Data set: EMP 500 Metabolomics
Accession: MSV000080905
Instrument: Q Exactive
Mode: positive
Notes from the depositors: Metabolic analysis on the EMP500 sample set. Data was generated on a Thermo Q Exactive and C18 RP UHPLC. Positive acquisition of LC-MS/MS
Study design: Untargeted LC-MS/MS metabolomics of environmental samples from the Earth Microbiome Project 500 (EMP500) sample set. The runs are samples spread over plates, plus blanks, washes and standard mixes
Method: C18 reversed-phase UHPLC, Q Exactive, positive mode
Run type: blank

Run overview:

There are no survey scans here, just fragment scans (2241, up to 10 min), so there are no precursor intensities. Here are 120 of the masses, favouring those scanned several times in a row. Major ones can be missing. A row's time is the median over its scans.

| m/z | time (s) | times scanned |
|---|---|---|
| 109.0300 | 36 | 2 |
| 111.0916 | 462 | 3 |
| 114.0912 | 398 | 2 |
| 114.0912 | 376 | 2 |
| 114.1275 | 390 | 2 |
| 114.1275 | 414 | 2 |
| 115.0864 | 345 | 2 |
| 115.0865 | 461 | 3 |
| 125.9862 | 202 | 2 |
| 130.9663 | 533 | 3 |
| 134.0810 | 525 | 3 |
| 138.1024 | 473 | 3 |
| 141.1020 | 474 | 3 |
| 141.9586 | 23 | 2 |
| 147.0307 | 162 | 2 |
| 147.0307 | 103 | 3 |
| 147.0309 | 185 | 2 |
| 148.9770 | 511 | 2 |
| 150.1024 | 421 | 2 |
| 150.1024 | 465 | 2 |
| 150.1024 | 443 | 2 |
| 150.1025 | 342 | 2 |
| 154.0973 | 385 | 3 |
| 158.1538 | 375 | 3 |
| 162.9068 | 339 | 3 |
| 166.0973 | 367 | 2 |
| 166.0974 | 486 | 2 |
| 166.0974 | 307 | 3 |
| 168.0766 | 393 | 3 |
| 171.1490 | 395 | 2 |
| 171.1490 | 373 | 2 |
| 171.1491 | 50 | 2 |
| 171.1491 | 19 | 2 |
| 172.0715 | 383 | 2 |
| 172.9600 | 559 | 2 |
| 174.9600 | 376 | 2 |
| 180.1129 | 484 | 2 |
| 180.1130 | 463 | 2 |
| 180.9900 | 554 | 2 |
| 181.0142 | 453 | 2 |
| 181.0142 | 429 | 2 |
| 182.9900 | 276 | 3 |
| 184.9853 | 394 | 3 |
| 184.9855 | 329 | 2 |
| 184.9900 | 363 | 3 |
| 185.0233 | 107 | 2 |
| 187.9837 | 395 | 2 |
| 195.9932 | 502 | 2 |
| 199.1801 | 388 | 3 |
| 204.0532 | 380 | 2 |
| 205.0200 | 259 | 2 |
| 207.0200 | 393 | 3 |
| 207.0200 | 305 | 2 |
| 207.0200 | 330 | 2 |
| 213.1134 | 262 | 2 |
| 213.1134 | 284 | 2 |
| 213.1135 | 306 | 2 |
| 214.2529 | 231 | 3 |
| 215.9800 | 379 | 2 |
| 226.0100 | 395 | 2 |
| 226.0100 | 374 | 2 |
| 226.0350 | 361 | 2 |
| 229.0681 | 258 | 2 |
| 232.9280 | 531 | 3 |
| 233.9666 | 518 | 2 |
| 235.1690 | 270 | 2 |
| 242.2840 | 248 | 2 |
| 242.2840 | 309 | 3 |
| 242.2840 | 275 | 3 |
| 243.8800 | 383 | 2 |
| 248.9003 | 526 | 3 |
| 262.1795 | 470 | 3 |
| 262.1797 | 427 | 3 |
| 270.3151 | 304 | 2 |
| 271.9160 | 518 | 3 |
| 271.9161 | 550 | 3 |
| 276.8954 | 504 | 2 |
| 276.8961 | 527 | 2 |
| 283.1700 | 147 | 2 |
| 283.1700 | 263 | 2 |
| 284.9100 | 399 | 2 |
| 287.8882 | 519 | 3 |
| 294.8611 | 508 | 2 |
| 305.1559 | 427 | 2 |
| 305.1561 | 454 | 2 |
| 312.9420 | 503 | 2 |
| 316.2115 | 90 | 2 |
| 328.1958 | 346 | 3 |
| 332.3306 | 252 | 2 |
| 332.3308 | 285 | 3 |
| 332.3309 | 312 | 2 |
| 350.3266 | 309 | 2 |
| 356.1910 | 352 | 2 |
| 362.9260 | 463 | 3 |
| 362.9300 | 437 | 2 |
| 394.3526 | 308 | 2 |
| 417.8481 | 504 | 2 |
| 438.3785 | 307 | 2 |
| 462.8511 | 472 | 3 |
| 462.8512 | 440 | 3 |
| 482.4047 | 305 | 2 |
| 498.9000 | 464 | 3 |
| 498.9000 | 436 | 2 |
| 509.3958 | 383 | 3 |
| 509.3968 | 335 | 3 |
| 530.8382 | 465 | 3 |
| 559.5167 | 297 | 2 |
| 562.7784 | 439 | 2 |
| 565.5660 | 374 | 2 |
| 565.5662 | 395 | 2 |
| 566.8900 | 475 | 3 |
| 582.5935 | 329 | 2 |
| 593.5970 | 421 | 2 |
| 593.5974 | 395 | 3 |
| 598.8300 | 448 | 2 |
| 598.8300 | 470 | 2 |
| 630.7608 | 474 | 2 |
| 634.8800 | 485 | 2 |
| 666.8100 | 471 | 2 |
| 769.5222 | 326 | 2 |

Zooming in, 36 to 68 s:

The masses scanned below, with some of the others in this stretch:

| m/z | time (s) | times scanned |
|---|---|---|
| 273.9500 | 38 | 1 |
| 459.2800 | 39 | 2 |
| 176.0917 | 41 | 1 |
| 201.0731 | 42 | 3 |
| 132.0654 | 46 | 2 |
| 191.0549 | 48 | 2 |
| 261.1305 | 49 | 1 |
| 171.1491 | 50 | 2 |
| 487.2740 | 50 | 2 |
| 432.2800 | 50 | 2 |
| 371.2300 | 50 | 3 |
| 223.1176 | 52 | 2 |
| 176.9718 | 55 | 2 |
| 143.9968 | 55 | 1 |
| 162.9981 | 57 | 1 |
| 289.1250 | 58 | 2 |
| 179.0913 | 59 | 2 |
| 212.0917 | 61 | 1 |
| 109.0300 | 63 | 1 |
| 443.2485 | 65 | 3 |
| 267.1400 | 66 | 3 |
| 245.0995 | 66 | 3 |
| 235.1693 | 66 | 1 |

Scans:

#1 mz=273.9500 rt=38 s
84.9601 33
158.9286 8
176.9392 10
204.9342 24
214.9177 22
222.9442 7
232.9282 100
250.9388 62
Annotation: Likely inorganic or metal-containing ion. (p = 0.80)

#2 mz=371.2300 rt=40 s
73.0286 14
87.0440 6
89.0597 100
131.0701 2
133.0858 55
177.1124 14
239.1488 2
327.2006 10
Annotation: Fragments with one fitting formula: 133.0858 C6H13O3+, 89.0597 C4H9O2+, 87.0440 C4H7O2+, 73.0286 C3H5O2+. Often a marker: 133.0858 (polyethylene glycol unit), 89.0597 (polyethylene glycol unit); isomers are possible.

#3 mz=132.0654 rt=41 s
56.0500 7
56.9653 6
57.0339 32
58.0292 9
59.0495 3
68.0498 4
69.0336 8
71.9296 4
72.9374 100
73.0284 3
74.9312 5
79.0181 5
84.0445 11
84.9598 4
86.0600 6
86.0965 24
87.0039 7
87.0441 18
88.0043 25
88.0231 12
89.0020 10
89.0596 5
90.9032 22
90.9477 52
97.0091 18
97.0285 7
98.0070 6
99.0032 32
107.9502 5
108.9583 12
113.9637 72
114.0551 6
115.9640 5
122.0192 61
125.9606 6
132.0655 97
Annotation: Best ion formula, uncertain: C5H10NO3+. Much of the strong signal is not assigned to this ion.

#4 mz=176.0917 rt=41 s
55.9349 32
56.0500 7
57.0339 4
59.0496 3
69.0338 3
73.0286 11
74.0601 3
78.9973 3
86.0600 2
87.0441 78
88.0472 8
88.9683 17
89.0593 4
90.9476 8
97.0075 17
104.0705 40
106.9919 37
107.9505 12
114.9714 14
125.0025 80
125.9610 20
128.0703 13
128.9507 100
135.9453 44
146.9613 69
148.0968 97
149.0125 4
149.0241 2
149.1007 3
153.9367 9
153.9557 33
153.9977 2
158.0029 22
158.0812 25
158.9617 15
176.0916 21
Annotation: Best ion formula, uncertain: C7H14NO4+. Much of the strong signal is not assigned to this ion.

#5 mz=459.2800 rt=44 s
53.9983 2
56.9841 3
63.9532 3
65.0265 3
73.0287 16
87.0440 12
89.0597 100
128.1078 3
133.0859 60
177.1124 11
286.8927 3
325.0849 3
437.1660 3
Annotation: [M+H]+ of C20H42O11; best candidate, uncertain: decaethylene glycol, OCCOCCOCCOCCOCCOCCOCCOCCOCCOCCO. (p = 0.66).
Peaks: 177.1124 C8H17O4+; 133.0859 C6H13O3+; 89.0597 C4H9O2+; 87.0440 C4H7O2+; 73.0287 C3H5O2+
Chance of each structure for C20H42O11 [M+H]+: 66% decaethylene glycol, OCCOCCOCCOCCOCCOCCOCCOCCOCCOCCO; 34% other

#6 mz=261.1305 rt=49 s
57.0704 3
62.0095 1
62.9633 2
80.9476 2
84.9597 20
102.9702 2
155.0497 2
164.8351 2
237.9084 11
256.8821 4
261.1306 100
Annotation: Ion formula C10H22NaO6+; adduct and structure open. Another ion of the same compound would help confirm this.

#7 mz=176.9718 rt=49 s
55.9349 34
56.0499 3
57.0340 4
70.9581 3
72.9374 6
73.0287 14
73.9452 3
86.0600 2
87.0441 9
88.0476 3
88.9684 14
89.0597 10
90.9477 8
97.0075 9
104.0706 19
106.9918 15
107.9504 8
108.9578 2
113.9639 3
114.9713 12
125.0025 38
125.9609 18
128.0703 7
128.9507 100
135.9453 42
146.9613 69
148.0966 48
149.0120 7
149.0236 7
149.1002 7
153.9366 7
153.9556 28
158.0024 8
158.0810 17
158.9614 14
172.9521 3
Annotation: Likely inorganic or metal-containing ion. (p = 0.80)

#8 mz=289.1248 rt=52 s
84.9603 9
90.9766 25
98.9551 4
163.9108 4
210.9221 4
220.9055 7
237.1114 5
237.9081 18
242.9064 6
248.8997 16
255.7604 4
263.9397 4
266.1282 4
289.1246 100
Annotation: Best ion formula, uncertain: C11H22NaO7+. Another ion of the same compound would help confirm this.

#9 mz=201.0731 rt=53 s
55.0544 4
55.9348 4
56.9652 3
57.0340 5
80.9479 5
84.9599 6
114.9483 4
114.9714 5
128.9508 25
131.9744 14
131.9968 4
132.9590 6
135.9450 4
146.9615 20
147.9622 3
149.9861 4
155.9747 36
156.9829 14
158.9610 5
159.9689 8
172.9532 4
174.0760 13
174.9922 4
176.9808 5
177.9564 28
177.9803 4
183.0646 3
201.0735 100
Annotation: Likely inorganic or metal-containing ion. (p = 0.80)

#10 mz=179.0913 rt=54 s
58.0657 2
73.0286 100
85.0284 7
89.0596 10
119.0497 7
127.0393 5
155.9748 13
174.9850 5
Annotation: Best ion formula, uncertain: C7H15O5+. This scan alone may not settle the call. (p = 0.89).
Peaks: 127.0393 C6H7O3+; 89.0596 C4H9O2+ loss of C3H6O3; 85.0284 C4H5O2+; 73.0286 C3H5O2+ loss of C4H10O3
Chance of each structure for C7H14O5 [M+H]+: 15% 2-ethoxyoxane-3,4,5-triol, CCOC1OCC(O)C(O)C1O; 3% 5,6-dimethoxyoxane-3,4-diol, COC1OCC(O)C(O)C1OC; 82% other

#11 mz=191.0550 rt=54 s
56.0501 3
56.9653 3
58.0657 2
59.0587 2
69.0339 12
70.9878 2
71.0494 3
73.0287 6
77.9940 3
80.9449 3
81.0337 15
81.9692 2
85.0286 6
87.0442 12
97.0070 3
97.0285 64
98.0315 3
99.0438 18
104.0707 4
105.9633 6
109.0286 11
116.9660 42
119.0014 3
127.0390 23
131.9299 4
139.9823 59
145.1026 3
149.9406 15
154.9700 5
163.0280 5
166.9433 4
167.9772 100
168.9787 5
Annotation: Ion formula C7H11O6+; adduct and structure open. Much of the strong signal is not assigned to this ion.

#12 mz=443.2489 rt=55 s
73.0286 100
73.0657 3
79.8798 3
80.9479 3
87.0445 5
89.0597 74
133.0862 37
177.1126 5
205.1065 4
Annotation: Ion C19H39O11+, likely [M+H]+ of C19H38O11; structure open. (p = 0.76).
Peaks: 177.1126 C8H17O4+; 133.0862 C6H13O3+; 89.0597 C4H9O2+; 87.0445 C4H7O2+; 73.0286 C3H5O2+
Chance of each structure for C19H38O11 [M+H]+: 17% O=COCCOCCOCCOCCOCCOCCOCCOCCOCCO (in silico); 5% O=C(O)CCOCCOCCOCCOCCOCCOCCOCCOCCO; 78% other

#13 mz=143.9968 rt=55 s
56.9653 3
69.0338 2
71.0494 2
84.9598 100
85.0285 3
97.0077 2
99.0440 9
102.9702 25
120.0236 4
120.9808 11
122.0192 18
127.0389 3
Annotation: Likely inorganic or metal-containing ion. (p = 0.80)

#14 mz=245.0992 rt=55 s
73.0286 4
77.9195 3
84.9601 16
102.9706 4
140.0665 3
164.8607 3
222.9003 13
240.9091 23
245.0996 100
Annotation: Ion formula C9H18NaO6+; adduct and structure open. Another ion of the same compound would help confirm this.

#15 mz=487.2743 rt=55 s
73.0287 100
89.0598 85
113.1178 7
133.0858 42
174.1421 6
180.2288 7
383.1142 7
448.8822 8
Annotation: Best ion formula, uncertain: C21H43O12+. (p = 0.54).
Peaks: 133.0858 C6H13O3+; 89.0598 C4H9O2+; 73.0287 C3H5O2+
Chance of each structure for C21H42O12 [M+H]+: 14% O=COCCOCCOCCOCCOCCOCCOCCOCCOCCOCCO (in silico); 86% other

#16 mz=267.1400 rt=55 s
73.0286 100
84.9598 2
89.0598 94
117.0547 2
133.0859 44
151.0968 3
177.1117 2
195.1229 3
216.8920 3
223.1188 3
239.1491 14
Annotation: Fragments with one fitting formula: 89.0598 C4H9O2+, 73.0286 C3H5O2+. Often a marker: 89.0598 (polyethylene glycol unit); isomers are possible.

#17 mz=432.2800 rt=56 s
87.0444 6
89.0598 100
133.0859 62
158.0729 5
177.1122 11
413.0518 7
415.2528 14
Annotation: [M+NH4]+ of C18H38O10, probably Nonaethylene glycol, OCCOCCOCCOCCOCCOCCOCCOCCOCCO. (p = 0.88).
Peaks: 415.2528 C18H39O10+ loss of NH3; 177.1122 C8H17O4+; 133.0859 C6H13O3+; 89.0598 C4H9O2+; 87.0444 C4H7O2+
Chance of each structure for C18H38O10 [M+NH4]+: 88% Nonaethylene glycol, OCCOCCOCCOCCOCCOCCOCCOCCOCCO; 12% other

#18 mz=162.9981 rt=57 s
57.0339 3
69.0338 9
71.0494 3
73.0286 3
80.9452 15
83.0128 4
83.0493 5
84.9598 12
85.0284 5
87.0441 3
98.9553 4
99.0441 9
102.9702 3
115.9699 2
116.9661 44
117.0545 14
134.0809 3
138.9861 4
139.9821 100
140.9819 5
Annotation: Likely inorganic or metal-containing ion. This scan alone may not settle the call. (p = 0.78)

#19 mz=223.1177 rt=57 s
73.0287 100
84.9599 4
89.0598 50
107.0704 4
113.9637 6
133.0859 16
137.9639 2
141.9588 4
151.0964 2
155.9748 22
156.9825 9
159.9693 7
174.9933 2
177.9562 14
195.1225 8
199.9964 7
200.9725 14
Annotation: [M+H]+ of C9H18O6; best candidate, uncertain: 2-[2-[2-(2-hydroxyethoxy)ethoxy]ethoxy]ethyl formate, O=COCCOCCOCCOCCO. (p = 0.50).
Peaks: 195.1225 C8H19O5+ loss of CO; 133.0859 C6H13O3+ loss of C3H6O3; 107.0704 C4H11O3+ loss of C5H8O3; 89.0598 C4H9O2+ loss of C5H10O4; 73.0287 C3H5O2+ loss of C6H14O4
Chance of each structure for C9H18O6 [M+H]+: 50% 2-[2-[2-(2-hydroxyethoxy)ethoxy]ethoxy]ethyl formate, O=COCCOCCOCCOCCO; 50% other

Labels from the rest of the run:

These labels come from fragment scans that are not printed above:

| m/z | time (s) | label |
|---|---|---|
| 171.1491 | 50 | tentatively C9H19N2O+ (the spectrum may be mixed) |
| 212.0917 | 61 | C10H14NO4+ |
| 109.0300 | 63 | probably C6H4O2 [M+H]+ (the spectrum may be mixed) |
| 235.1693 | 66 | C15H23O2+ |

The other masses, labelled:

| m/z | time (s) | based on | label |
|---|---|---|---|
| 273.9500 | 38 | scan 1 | probably an inorganic or metal-containing ion |
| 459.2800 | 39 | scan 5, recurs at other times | tentatively decaethylene glycol, C20H42O11 [M+H]+, usually a lab contaminant (perhaps background, or a peak's tail) |
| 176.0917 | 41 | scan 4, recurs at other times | tentatively C7H14NO4+ (the spectrum may be mixed) (perhaps background, or a peak's tail) |
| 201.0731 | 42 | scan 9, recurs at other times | probably an inorganic or metal-containing ion (perhaps background, or a peak's tail) |
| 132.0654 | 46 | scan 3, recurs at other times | tentatively C5H10NO3+ (the spectrum may be mixed) (perhaps background, or a peak's tail) |
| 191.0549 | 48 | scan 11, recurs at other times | probably C7H11O6+ (the spectrum may be mixed) (perhaps background, or a peak's tail) |
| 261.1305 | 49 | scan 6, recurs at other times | probably C10H22NaO6+ (perhaps background, or a peak's tail) |
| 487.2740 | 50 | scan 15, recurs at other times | tentatively C21H43O12+ (perhaps background, or a peak's tail) |
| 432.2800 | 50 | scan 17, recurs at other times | likely Nonaethylene glycol, C18H38O10 [M+NH4]+, usually a lab contaminant (perhaps background, or a peak's tail) |
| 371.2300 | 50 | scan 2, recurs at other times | no label (perhaps background, or a peak's tail) |
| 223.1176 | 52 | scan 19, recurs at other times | tentatively 2-[2-[2-(2-hydroxyethoxy)ethoxy]ethoxy]ethyl formate, C9H18O6 [M+H]+, usually a lab contaminant (perhaps background, or a peak's tail) |
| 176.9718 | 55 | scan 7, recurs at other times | probably an inorganic or metal-containing ion (perhaps background, or a peak's tail) |
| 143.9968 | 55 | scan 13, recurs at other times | probably an inorganic or metal-containing ion (perhaps background, or a peak's tail) |
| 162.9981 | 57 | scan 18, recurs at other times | probably an inorganic or metal-containing ion (perhaps background, or a peak's tail) |
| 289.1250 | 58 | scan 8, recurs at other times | tentatively C11H22NaO7+ (perhaps background, or a peak's tail) |
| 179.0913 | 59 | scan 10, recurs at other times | tentatively C7H15O5+ (perhaps background, or a peak's tail) |
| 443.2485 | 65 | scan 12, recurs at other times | probably C19H38O11 [M+H]+ (perhaps background, or a peak's tail) |
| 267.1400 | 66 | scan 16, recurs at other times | no label (perhaps background, or a peak's tail) |
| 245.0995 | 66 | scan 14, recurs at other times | probably C9H18NaO6+ (perhaps background, or a peak's tail) |